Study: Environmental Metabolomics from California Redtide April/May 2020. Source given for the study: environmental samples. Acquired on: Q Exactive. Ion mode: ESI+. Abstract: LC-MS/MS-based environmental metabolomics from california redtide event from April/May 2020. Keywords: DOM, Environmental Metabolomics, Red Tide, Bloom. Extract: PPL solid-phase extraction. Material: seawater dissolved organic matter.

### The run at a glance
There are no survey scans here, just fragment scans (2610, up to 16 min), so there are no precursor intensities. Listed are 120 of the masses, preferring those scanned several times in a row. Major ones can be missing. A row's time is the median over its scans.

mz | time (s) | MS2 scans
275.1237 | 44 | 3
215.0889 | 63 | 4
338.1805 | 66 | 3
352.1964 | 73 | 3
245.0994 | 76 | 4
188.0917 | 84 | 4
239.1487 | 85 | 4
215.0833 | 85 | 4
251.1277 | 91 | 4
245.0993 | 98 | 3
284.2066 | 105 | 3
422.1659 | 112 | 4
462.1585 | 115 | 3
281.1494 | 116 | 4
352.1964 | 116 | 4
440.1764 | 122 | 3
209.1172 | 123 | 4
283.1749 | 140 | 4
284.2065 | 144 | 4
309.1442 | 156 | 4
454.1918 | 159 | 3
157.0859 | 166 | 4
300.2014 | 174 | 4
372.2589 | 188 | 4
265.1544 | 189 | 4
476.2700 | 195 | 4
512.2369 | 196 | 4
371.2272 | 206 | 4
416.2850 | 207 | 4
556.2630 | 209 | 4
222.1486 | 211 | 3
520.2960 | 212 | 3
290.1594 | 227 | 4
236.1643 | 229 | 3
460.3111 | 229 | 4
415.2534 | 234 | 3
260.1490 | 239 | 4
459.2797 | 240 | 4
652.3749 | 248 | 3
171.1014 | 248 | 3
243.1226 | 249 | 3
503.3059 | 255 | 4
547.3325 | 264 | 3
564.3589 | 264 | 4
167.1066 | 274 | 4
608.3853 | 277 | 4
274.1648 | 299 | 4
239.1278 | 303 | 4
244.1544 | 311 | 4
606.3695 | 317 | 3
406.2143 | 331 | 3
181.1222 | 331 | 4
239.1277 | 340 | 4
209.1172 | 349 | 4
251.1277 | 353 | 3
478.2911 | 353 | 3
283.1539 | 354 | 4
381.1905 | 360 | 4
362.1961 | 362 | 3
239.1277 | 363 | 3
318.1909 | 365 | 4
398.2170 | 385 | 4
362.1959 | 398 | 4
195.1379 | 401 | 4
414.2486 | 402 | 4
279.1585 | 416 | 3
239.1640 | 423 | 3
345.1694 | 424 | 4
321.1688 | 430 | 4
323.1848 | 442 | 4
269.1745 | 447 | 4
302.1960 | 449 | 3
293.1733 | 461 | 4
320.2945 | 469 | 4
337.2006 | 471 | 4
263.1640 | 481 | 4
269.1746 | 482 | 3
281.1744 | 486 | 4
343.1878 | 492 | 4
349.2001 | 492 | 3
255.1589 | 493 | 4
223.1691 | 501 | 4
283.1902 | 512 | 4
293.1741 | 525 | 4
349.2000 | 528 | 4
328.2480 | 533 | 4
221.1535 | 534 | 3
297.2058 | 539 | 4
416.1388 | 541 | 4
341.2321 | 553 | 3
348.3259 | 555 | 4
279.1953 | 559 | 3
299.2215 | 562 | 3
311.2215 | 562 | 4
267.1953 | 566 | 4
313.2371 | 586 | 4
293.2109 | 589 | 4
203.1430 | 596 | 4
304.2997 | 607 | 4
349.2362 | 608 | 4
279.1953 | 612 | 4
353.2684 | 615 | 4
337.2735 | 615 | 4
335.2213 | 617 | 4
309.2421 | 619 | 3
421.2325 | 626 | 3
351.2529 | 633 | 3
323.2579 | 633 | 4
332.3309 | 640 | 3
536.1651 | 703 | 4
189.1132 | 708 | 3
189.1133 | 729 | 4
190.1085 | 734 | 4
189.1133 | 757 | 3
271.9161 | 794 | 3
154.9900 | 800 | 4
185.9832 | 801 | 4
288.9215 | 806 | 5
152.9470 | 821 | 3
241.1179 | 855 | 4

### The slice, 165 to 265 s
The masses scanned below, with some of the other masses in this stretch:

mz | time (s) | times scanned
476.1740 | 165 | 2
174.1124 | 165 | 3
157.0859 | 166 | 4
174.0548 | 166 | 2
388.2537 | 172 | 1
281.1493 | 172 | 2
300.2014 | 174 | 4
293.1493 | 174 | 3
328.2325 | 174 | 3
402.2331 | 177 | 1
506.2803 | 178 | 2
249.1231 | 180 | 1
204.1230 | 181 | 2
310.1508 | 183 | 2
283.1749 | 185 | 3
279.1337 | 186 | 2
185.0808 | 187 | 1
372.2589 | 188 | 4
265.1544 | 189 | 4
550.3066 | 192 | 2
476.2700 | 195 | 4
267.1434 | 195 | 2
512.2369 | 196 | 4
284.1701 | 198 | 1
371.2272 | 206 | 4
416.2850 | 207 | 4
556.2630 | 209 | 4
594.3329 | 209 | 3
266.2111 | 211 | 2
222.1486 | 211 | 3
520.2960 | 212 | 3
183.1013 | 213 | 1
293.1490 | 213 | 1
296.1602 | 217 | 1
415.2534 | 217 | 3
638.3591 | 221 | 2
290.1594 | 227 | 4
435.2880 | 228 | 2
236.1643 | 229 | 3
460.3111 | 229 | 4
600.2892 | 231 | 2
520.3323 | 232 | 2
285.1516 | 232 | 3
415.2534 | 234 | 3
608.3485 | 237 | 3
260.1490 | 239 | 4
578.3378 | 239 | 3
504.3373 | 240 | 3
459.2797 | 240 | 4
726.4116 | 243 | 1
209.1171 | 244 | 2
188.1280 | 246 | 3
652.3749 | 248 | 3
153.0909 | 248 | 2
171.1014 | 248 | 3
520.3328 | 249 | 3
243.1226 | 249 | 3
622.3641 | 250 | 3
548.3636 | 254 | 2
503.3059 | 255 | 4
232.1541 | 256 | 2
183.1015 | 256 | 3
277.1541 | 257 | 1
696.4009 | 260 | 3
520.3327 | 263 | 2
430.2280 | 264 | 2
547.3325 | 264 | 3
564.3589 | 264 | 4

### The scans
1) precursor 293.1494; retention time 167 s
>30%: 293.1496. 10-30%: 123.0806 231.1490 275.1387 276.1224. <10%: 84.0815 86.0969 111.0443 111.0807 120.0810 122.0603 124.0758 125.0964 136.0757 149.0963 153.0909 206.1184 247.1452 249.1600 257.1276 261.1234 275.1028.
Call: C15H21N2O4+; most likely C15H20N2O4 as [M+H]+. No structure assigned. Estimated probability 0.84.
Peak formulas, by exact mass: 84.0815 C5H10N+; 86.0969 C5H12N+; 111.0443 C6H7O2+; 111.0807 C7H11O+; 120.0810 C8H10N+; 122.0603 C7H8NO+; 124.0758 C7H10NO+; 125.0964 C8H13O+; 136.0757 C8H10NO+; 149.0963 C10H13O+; 153.0909 C9H13O2+; 206.1184 C12H16NO2+ loss of C3H5NO2; 231.1490 C14H19N2O+ loss of CH2O3; 247.1452 C14H19N2O2+ loss of CH2O2; 249.1600 C14H21N2O2+ loss of CO2; 261.1234 C14H17N2O3+ loss of CH4O; 293.1496 C15H21N2O4+ precursor
Candidates for C15H20N2O4 [M+H]+, with the chance of each: Epiderstatin, CC1CC(C)C(O)=NC1=CC(=O)CC1CC(=O)N=C(O)C1 14%; something else 86%

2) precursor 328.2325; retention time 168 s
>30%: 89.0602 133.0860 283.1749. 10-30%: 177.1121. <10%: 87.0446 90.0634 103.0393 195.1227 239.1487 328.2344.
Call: Best ion formula, uncertain: C14H34NO7+. Estimated probability 0.90.
Peak formulas, by exact mass: 89.0602 C4H9O2+; 103.0393 C4H7O3+; 177.1121 C8H17O4+; 195.1227 C8H19O5+; 239.1487 C10H23O6+ loss of C4H11NO; 328.2344 C14H34NO7+ precursor

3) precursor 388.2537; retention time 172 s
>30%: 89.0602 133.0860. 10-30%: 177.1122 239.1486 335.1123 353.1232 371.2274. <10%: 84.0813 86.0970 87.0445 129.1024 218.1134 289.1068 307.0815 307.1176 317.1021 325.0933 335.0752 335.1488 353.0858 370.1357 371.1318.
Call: Likely Octaethylene glycol, OCCOCCOCCOCCOCCOCCOCCOCCO (C16H34O9, [M+NH4]+). Estimated probability 0.84. Likely class: Organooxygen compounds.
Peak formulas, by exact mass: 87.0445 C4H7O2+; 89.0602 C4H9O2+ (*CCOCCO); 177.1122 C8H17O4+ (*CCOCCOCCOCCO); 371.2274 C16H35O9+ loss of NH3
Candidates for C16H34O9 [M+NH4]+, with the chance of each: Octaethylene glycol, OCCOCCOCCOCCOCCOCCOCCOCCO 84%; something else 16%

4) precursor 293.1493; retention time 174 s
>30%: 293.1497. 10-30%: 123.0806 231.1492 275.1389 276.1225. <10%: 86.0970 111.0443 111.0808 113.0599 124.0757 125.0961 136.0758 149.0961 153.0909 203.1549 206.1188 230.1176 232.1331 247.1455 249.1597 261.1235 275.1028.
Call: C15H21N2O4+; most likely C15H20N2O4 as [M+H]+. No structure assigned. Estimated probability 0.85.
Peak formulas, by exact mass: 86.0970 C5H12N+; 111.0443 C6H7O2+; 111.0808 C7H11O+; 113.0599 C6H9O2+; 124.0757 C7H10NO+; 125.0961 C8H13O+; 136.0758 C8H10NO+; 149.0961 C10H13O+; 153.0909 C9H13O2+; 203.1549 C13H19N2+ loss of C2H2O4; 206.1188 C12H16NO2+ loss of C3H5NO2; 230.1176 C14H16NO2+ loss of CH5NO2; 231.1492 C14H19N2O+ loss of CH2O3; 232.1331 C14H18NO2+ loss of CH3NO2; 247.1455 C14H19N2O2+ loss of CH2O2; 249.1597 C14H21N2O2+ loss of CO2; 261.1235 C14H17N2O3+ loss of CH4O; 275.1389 C15H19N2O3+ loss of H2O; 293.1497 C15H21N2O4+ precursor
Candidates for C15H20N2O4 [M+H]+, with the chance of each: Epiderstatin, CC1CC(C)C(O)=NC1=CC(=O)CC1CC(=O)N=C(O)C1 14%; something else 86%

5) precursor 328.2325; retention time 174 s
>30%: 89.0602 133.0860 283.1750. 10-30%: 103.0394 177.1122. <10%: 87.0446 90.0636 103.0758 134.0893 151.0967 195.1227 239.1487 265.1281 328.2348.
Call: Tentatively CCOCCOCCOCCOCCOCCOCCO (C14H30O7, [M+NH4]+). Estimated probability 0.62. Likely class: Organooxygen compounds.
Peak formulas, by exact mass: 89.0602 C4H9O2+; 103.0394 C4H7O3+; 177.1122 C8H17O4+; 195.1227 C8H19O5+; 239.1487 C10H23O6+ loss of C4H11NO; 283.1750 C12H27O7+ loss of C2H7N; 328.2348 C14H34NO7+ precursor
Candidates for C14H30O7 [M+NH4]+, with the chance of each: CCOCCOCCOCCOCCOCCOCCO 62%; something else 38%

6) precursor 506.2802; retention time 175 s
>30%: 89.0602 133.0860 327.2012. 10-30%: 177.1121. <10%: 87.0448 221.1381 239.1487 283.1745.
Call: C20H44NO13+; most likely C20H40O13 as [M+NH4]+. No structure assigned. Estimated probability 0.96.
Peak formulas, by exact mass: 89.0602 C4H9O2+; 177.1121 C8H17O4+; 239.1487 C10H23O6+
Candidates for C20H40O13 [M+NH4]+, with the chance of each: OCCOCCOCCOCCOCCOCCOCCOC1OC(CO)C(O)C(O)C1O (in silico) 20%; something else 80%

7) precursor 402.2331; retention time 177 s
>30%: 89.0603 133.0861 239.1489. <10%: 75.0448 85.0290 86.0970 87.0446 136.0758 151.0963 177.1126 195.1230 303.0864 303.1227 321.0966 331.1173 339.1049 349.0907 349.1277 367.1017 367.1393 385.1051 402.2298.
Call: C16H36NO10+; most likely C16H32O10 as [M+NH4]+. No structure assigned. Estimated probability 0.97.
Peak formulas, by exact mass: 75.0448 C3H7O2+; 89.0603 C4H9O2+; 177.1126 C8H17O4+; 195.1230 C8H19O5+; 239.1489 C10H23O6+; 402.2298 C16H36NO10+ precursor

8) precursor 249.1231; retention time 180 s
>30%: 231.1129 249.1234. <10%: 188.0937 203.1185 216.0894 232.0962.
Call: C13H17N2O3+; most likely C13H16N2O3 as [M+H]+. No structure assigned. Estimated probability 0.72.
Peak formulas, by exact mass: 203.1185 C12H15N2O+ loss of CH2O2; 231.1129 C13H15N2O2+ loss of H2O; 249.1234 C13H17N2O3+ precursor
Candidates for C13H16N2O3 [M+H]+, with the chance of each: CC1=C(N2CC2)C(=O)C(CCO)=C(N2CC2)C1=O 7%; Cc1c(CO)c2c(n1C)C(=O)C=C(N(C)C)C2=O 7%; something else 86%

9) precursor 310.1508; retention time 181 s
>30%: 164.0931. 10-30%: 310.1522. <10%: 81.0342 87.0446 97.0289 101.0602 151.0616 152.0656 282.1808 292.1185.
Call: The ion is C13H20N5O4+. Estimated probability 0.99.
Peak formulas, by exact mass: 151.0616 C6H7N4O+; 164.0931 C7H10N5+; 310.1522 C13H20N5O4+ precursor

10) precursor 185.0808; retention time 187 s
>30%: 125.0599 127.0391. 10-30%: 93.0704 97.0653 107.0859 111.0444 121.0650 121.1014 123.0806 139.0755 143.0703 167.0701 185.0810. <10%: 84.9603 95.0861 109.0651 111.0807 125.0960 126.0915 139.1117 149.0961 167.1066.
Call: C9H13O4+; most likely C9H12O4 as [M+H]+. No structure assigned. Estimated probability 0.91.
Peak formulas, by exact mass: 93.0704 C7H9+ loss of C2H4O4; 95.0861 C7H11+ loss of C2H2O4; 97.0653 C6H9O+ loss of C3H4O3; 107.0859 C8H11+ loss of CH2O4; 109.0651 C7H9O+ loss of C2H4O3; 111.0444 C6H7O2+ loss of C3H6O2; 111.0807 C7H11O+ loss of C2H2O3; 121.0650 C8H9O+ loss of CH2O2 + H2O; 125.0599 C7H9O2+ loss of C2H4O2; 127.0391 C6H7O3+ loss of C3H6O; 139.0755 C8H11O2+ loss of CH2O2; 143.0703 C7H11O3+ loss of C2H2O; 167.0701 C9H11O3+ loss of H2O; 185.0810 C9H13O4+ precursor

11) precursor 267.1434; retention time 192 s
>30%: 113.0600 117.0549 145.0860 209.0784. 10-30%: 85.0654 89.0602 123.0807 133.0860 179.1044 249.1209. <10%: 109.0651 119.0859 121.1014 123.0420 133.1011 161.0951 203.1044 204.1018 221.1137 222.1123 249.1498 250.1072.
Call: C11H23O7+; most likely C11H22O7 as [M+H]+. No structure assigned. Estimated probability 0.99.
Peak formulas, by exact mass: 85.0654 C5H9O+; 89.0602 C4H9O2+; 109.0651 C7H9O+; 113.0600 C6H9O2+; 117.0549 C5H9O3+; 119.0859 C9H11+

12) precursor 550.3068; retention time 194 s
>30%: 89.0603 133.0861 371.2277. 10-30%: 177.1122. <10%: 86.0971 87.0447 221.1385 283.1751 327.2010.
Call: C22H48NO14+; most likely C22H44O14 as [M+NH4]+. No structure assigned. Estimated probability 0.99.
Peak formulas, by exact mass: 89.0603 C4H9O2+; 177.1122 C8H17O4+; 283.1751 C12H27O7+; 371.2277 C16H35O9+
Candidates for C22H44O14 [M+NH4]+, with the chance of each: OCCOCCOCCOCCOCCOCCOCCOCCOC1OC(CO)C(O)C(O)C1O (in silico) 20%; something else 80%

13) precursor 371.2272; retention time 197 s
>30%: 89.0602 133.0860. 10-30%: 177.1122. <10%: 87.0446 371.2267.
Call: The ion is C16H35O9+. Estimated probability 0.99. Likely class: Organooxygen compounds. May be an in-source fragment.
Peak formulas, by exact mass: 87.0446 C4H7O2+; 89.0602 C4H9O2+; 177.1122 C8H17O4+; 371.2267 C16H35O9+ precursor

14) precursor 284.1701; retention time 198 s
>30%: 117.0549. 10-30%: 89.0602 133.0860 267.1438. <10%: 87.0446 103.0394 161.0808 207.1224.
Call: Appears at about the same time as scan 11, and together they fit one molecule, C11H22O7, as [M+H]+ there and [M+NH4]+ here. Tentatively COC(=O)COCCOCCOCCOCCO (C11H22O7, [M+NH4]+). Estimated probability 0.69. Likely class: Carboxylic acids and derivatives.
Peak formulas, by exact mass: 89.0602 C4H9O2+; 117.0549 C5H9O3+; 267.1438 C11H23O7+ loss of NH3
Candidates for C11H22O7 [M+NH4]+, with the chance of each: COC(=O)COCCOCCOCCOCCO 69%; something else 31%

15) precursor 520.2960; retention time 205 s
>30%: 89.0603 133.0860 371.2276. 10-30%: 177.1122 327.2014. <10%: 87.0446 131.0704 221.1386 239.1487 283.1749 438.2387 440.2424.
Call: C21H46NO13+; most likely C21H42O13 as [M+NH4]+. No structure assigned. Estimated probability 0.93.
Peak formulas, by exact mass: 87.0446 C4H7O2+; 89.0603 C4H9O2+; 177.1122 C8H17O4+; 327.2014 C14H31O8+; 371.2276 C16H35O9+
Candidates for C21H42O13 [M+NH4]+, with the chance of each: OCCOCCOCCOCCOCCOCCOCCOCCOC1OCC(O)C(O)C1O (in silico) 10%; OCCOCCOCCOCCOCCOCCOCCOCCOC1OC(CO)C(O)C1O (in silico) 5%; something else 85%

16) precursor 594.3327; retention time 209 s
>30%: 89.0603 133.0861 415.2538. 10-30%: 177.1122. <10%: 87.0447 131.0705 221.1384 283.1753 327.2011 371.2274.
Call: C24H52NO15+; most likely C24H48O15 as [M+NH4]+. No structure assigned. Estimated probability 0.99. Likely class: Organooxygen compounds.
Peak formulas, by exact mass: 87.0447 C4H7O2+; 89.0603 C4H9O2+; 177.1122 C8H17O4+; 221.1384 C10H21O5+; 415.2538 C18H39O10+
Candidates for C24H48O15 [M+NH4]+, with the chance of each: OCCOCCOCCOCCOCCOCCOCCOCCOCCOC1OC(CO)C(O)C(O)C1O (in silico) 21%; something else 79%

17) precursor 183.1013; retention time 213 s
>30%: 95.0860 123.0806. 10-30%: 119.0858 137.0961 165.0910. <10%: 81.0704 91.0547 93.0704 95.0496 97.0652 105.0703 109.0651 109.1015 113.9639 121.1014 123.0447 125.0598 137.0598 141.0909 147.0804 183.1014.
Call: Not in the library, but it fragments like Cantharidin (CC12C(=O)OC(=O)C1(C)C1CCC2O1) offset by -13.9793 = +H2 -O. Ion C10H15O3+, neutral C10H14O3. The link is tentative.
Peak formulas, by exact mass: 81.0704 C6H9+; 91.0547 C7H7+ loss of C3H8O3; 93.0704 C7H9+ loss of C3H6O3; 95.0496 C6H7O+ loss of C4H8O2; 95.0860 C7H11+ loss of C3H4O3; 105.0703 C8H9+ loss of C2H6O3; 109.0651 C7H9O+ loss of C3H6O2; 109.1015 C8H13+ loss of C2H2O3; 119.0858 C9H11+ loss of CH2O2 + H2O; 123.0447 C7H7O2+ loss of C3H8O; 125.0598 C7H9O2+ loss of C3H6O; 137.0598 C8H9O2+ loss of C2H6O; 141.0909 C8H13O2+ loss of C2H2O; 165.0910 C10H13O2+ loss of H2O; 183.1014 C10H15O3+ precursor

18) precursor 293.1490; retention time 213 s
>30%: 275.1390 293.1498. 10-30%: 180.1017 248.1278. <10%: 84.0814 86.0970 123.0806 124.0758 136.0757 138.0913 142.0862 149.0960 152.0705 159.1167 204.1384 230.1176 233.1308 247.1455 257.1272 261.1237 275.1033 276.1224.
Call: The ion is C15H21N2O4+. Estimated probability 1.00.
Peak formulas, by exact mass: 84.0814 C5H10N+; 86.0970 C5H12N+; 124.0758 C7H10NO+; 136.0757 C8H10NO+; 138.0913 C8H12NO+; 142.0862 C7H12NO2+; 149.0960 C10H13O+; 152.0705 C8H10NO2+; 159.1167 C12H15+; 180.1017 C10H14NO2+; 204.1384 C13H18NO+ loss of C2H3NO3; 230.1176 C14H16NO2+ loss of CH5NO2; 247.1455 C14H19N2O2+ loss of CH2O2; 261.1237 C14H17N2O3+ loss of CH4O; 275.1390 C15H19N2O3+ loss of H2O; 293.1498 C15H21N2O4+ precursor
Candidates for C15H20N2O4 [M+H]+, with the chance of each: Bripiodionen, CC(C)C1OC(=C2C(=O)C(CC(N)=O)N=C2O)C=CC1C 8%; Epiderstatin, CC1CC(C)C(O)=NC1=CC(=O)CC1CC(=O)N=C(O)C1 4%; something else 88%

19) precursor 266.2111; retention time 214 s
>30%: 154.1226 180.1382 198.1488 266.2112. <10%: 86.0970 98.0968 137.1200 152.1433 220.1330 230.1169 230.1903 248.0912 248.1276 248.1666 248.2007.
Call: The ion is C16H28NO2+. Estimated probability 0.99.
Peak formulas, by exact mass: 98.0968 C6H12N+; 152.1433 C10H18N+; 154.1226 C9H16NO+; 180.1382 C11H18NO+ loss of C5H10O; 198.1488 C11H20NO2+ loss of C5H8; 230.1903 C16H24N+ loss of 2 H2O; 248.2007 C16H26NO+ loss of H2O; 266.2112 C16H28NO2+ precursor

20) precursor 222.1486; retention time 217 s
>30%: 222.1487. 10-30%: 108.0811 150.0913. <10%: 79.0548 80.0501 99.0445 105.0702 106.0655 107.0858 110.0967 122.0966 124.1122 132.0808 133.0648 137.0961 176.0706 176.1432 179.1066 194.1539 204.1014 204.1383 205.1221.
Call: The ion is C13H20NO2+. Estimated probability 1.00.
Peak formulas, by exact mass: 79.0548 C6H7+; 80.0501 C5H6N+; 99.0445 C5H7O2+; 105.0702 C8H9+; 106.0655 C7H8N+; 107.0858 C8H11+; 108.0811 C7H10N+; 110.0967 C7H12N+; 122.0966 C8H12N+; 124.1122 C8H14N+ loss of C5H6O2; 132.0808 C9H10N+ loss of C4H10O2; 133.0648 C9H9O+ loss of C4H11NO; 150.0913 C9H12NO+ loss of C4H8O; 176.1432 C12H18N+ loss of CH2O2; 179.1066 C11H15O2+ loss of C2H5N; 194.1539 C12H20NO+ loss of CO; 204.1383 C13H18NO+ loss of H2O; 205.1221 C13H17O2+ loss of NH3; 222.1487 C13H20NO2+ precursor

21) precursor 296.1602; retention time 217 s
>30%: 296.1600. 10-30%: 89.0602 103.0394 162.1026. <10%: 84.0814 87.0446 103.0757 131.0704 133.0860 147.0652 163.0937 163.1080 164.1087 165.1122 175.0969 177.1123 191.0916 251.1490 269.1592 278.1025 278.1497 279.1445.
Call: Formula only (level 4): C14H21N3O4, [M+H]+.
Peak formulas, by exact mass: 84.0814 C5H10N+; 87.0446 C4H7O2+; 103.0394 C4H7O3+; 103.0757 C5H11O2+; 131.0704 C6H11O3+; 147.0652 C6H11O4+; 162.1026 C9H12N3+; 165.1122 C7H17O4+; 175.0969 C8H15O4+; 296.1600 C14H22N3O4+ precursor

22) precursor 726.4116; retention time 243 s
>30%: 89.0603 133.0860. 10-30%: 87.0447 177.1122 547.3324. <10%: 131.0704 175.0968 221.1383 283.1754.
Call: C30H64NO18+; most likely C30H60O18 as [M+NH4]+. No structure assigned. Estimated probability 0.91.
Peak formulas, by exact mass: 87.0447 C4H7O2+; 89.0603 C4H9O2+; 131.0704 C6H11O3+; 177.1122 C8H17O4+; 547.3324 C24H51O13+
Candidates for C30H60O18 [M+NH4]+, with the chance of each: OCCOCCOCCOCCOCCOCCOCCOCCOCCOCCOCCOCCOC1OC(CO)C(O)C(O)C1O (in silico) 18%; something else 82%

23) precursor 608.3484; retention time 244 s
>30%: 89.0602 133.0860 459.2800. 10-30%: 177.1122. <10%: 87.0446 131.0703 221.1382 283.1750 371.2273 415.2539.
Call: C25H54NO15+; most likely C25H50O15 as [M+NH4]+. No structure assigned. Estimated probability 0.93.
Peak formulas, by exact mass: 87.0446 C4H7O2+; 89.0602 C4H9O2+; 177.1122 C8H17O4+; 221.1382 C10H21O5+; 459.2800 C20H43O11+
Candidates for C25H50O15 [M+NH4]+, with the chance of each: OCCOCCOCCOCCOCCOCCOCCOCCOCCOCCOC1OCC(O)C(O)C1O (in silico) 13%; OCCOCCOCCOCCOCCOCCOCCOCCOCCOCCOC1OC(CO)C(O)C1O (in silico) 6%; O=C(O)OCCOCCOCCOCCOCCOCCOCCOCCOCCOCCOCCOCCO 4%; something else 77%

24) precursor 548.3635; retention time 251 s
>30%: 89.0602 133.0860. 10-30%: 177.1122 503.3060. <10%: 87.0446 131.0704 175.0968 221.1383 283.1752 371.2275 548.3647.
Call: C24H54NO12+; most likely C24H50O12 as [M+NH4]+. No structure assigned. Estimated probability 0.95. Likely class: Organooxygen compounds.
Peak formulas, by exact mass: 87.0446 C4H7O2+; 89.0602 C4H9O2+; 177.1122 C8H17O4+; 371.2275 C16H35O9+; 548.3647 C24H54NO12+ precursor
Candidates for C24H50O12 [M+NH4]+, with the chance of each: CCOCCOCCOCCOCCOCCOCCOCCOCCOCCOCCOCCO (in silico) 13%; something else 87%

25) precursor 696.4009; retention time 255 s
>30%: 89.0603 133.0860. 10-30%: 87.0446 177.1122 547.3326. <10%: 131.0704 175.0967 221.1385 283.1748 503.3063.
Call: C29H62NO17+; most likely C29H58O17 as [M+NH4]+. No structure assigned. Estimated probability 0.96. Likely class: Organooxygen compounds.
Peak formulas, by exact mass: 87.0446 C4H7O2+; 89.0603 C4H9O2+; 131.0704 C6H11O3+; 177.1122 C8H17O4+; 547.3326 C24H51O13+
Candidates for C29H58O17 [M+NH4]+, with the chance of each: OCCOCCOCCOCCOCCOCCOCCOCCOCCOCCOCCOCCOC1OCC(O)C(O)C1O (in silico) 14%; OCCOCCOCCOCCOCCOCCOCCOCCOCCOCCOCCOCCOC1OC(CO)C(O)C1O (in silico) 4%; something else 82%

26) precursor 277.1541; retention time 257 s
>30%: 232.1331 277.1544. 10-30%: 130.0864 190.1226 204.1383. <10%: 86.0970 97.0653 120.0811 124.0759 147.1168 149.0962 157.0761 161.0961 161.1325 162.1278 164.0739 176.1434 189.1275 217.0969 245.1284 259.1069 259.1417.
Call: C15H21N2O3+; most likely C15H20N2O3 as [M+H]+. No structure assigned. Estimated probability 0.87.
Peak formulas, by exact mass: 86.0970 C5H12N+; 97.0653 C6H9O+; 120.0811 C8H10N+; 124.0759 C7H10NO+; 130.0864 C6H12NO2+; 147.1168 C11H15+; 149.0962 C10H13O+; 157.0761 C10H9N2+; 161.0961 C11H13O+; 161.1325 C12H17+; 162.1278 C11H16N+; 176.1434 C12H18N+; 189.1275 C13H17O+ loss of C2H4N2O2; 190.1226 C12H16NO+ loss of C3H5NO2; 204.1383 C13H18NO+ loss of C2H3NO2; 217.0969 C12H13N2O2+ loss of C3H8O; 232.1331 C14H18NO2+ loss of CH3NO; 245.1284 C14H17N2O2+ loss of CH4O; 277.1544 C15H21N2O3+ precursor

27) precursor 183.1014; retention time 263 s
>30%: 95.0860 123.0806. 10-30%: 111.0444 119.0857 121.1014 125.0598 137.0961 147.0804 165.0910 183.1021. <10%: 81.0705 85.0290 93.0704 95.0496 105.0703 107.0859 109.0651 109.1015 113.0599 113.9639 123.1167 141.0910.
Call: Level 3: related to the [M+H]+ ion of a known compound, COc1ccc(OC)c(CCN)c1, with +O -HN (+0.9840 Da). So [M+H]+ of C10H14O3. The scaffold is a hypothesis.
Peak formulas, by exact mass: 81.0705 C6H9+; 93.0704 C7H9+ loss of C3H6O3; 95.0860 C7H11+ loss of C3H4O3; 105.0703 C8H9+ loss of C2H6O3; 107.0859 C8H11+ loss of C2H4O3; 109.0651 C7H9O+ loss of C3H6O2; 109.1015 C8H13+ loss of C2H2O3; 111.0444 C6H7O2+ loss of C4H8O; 113.0599 C6H9O2+ loss of C4H6O; 119.0857 C9H11+ loss of CH2O2 + H2O; 125.0598 C7H9O2+ loss of C3H6O; 141.0910 C8H13O2+ loss of C2H2O; 147.0804 C10H11O+ loss of 2 H2O; 165.0910 C10H13O2+ loss of H2O; 183.1021 C10H15O3+ precursor

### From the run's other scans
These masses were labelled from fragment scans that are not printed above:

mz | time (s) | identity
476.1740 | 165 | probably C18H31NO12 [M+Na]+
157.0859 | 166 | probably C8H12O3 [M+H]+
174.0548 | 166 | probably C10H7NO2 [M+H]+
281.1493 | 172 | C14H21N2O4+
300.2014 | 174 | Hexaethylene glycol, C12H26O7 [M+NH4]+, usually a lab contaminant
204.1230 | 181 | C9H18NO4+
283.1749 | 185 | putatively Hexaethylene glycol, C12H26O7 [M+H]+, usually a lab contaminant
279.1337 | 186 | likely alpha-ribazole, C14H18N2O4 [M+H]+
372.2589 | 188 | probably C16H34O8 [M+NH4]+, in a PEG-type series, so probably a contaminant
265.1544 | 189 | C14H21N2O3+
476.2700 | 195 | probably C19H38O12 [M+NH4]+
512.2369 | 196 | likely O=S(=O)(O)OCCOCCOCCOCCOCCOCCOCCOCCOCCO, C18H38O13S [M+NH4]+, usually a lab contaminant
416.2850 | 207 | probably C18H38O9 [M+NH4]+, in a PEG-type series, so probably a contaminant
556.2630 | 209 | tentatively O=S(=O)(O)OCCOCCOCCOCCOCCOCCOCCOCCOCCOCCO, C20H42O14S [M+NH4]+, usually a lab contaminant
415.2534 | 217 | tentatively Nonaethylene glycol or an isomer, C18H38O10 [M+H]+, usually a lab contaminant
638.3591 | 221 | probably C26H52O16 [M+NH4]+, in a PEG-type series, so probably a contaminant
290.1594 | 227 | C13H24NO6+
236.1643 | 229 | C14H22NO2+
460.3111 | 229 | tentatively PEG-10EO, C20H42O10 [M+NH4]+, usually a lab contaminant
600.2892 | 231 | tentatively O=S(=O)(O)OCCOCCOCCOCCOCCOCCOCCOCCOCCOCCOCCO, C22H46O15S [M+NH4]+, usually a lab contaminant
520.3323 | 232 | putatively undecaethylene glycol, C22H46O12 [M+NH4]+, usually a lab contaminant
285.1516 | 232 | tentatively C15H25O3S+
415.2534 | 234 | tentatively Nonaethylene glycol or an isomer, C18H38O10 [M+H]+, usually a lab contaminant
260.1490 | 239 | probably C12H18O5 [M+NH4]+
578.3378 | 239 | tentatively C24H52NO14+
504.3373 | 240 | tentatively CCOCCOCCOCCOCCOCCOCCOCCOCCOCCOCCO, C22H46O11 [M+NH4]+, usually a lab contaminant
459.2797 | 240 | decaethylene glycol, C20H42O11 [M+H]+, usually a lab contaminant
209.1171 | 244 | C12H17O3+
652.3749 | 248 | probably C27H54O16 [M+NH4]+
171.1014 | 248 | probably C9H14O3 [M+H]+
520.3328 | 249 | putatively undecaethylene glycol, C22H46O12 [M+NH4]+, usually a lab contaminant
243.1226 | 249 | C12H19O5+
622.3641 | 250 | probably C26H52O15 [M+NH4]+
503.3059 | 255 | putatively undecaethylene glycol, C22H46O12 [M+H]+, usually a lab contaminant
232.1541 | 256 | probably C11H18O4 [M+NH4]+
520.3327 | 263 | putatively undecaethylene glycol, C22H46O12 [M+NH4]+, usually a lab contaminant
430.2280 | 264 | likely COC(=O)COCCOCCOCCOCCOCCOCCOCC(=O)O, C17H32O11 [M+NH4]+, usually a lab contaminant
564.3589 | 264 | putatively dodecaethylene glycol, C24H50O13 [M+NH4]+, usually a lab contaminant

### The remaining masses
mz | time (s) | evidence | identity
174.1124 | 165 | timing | probably [M+NH4]+ of the molecule that gives 157.0859 (C8H12O3)
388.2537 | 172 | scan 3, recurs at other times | likely Octaethylene glycol, C16H34O9 [M+NH4]+, usually a lab contaminant (perhaps background, or a peak's tail)
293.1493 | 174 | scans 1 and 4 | probably C15H20N2O4 [M+H]+
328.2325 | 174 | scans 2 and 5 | tentatively CCOCCOCCOCCOCCOCCOCCO, C14H30O7 [M+NH4]+, usually a lab contaminant
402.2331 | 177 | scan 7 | probably C16H32O10 [M+NH4]+
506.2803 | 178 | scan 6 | probably C20H40O13 [M+NH4]+, in a PEG-type series, so probably a contaminant
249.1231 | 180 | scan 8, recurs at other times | probably C13H16N2O3 [M+H]+ (perhaps background, or a peak's tail)
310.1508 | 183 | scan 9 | C13H20N5O4+
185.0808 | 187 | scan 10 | probably C9H12O4 [M+H]+
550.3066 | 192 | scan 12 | probably C22H44O14 [M+NH4]+, in a PEG-type series, so probably a contaminant
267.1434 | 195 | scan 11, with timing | probably [M+H]+ of the molecule that gives 284.1701 (tentatively COC(=O)COCCOCCOCCOCCO), usually a lab contaminant
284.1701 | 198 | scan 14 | tentatively COC(=O)COCCOCCOCCOCCO, C11H22O7 [M+NH4]+, usually a lab contaminant
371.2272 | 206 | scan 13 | C16H35O9+, in a PEG-type series, so probably a contaminant
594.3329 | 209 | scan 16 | probably C24H48O15 [M+NH4]+, in a PEG-type series, so probably a contaminant
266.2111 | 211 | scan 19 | C16H28NO2+
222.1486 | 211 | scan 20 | C13H20NO2+
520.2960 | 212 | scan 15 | probably C21H42O13 [M+NH4]+
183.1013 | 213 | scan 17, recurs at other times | C10H15O3+ (perhaps background, or a peak's tail)
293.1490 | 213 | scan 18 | C15H21N2O4+
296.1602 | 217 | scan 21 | probably C14H21N3O4 [M+H]+
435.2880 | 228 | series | likely a PEG-type polymer or detergent, in a series 44.026 Da apart in neutral mass
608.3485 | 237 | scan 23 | probably C25H50O15 [M+NH4]+
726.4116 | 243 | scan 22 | probably C30H60O18 [M+NH4]+, in a PEG-type series, so probably a contaminant
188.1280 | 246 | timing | probably [M+NH4]+ of the molecule that gives 171.1014 (C9H14O3)
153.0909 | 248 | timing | probably [M+H-H2O]+ of the molecule that gives 171.1014 (C9H14O3)
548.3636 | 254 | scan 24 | probably C24H50O12 [M+NH4]+, in a PEG-type series, so probably a contaminant
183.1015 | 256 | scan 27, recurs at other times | probably C10H14O3 [M+H]+ (perhaps background, or a peak's tail)
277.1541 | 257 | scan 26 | probably C15H20N2O3 [M+H]+
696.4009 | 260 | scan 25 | probably C29H58O17 [M+NH4]+
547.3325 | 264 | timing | probably [M+H]+ of the molecule that gives 564.3589 (putatively dodecaethylene glycol), usually a lab contaminant

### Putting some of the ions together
- At 166 s, 2 masses probably come from one molecule, C8H12O3: 157.0859 [M+H]+ and 174.1124 [M+NH4]+.
- At 198 s, 2 masses probably come from one molecule, tentatively COC(=O)COCCOCCOCCOCCO (C11H22O7), usually a lab contaminant: 284.1701 [M+NH4]+ and 267.1434 [M+H]+.
- At 248 s, 3 masses probably come from one molecule, C9H14O3: 171.1014 [M+H]+, 188.1280 [M+NH4]+ and 153.0909 [M+H-H2O]+.
- At 264 s, 2 masses probably come from one molecule, putatively dodecaethylene glycol (C24H50O13), usually a lab contaminant: 564.3589 [M+NH4]+ and 547.3325 [M+H]+.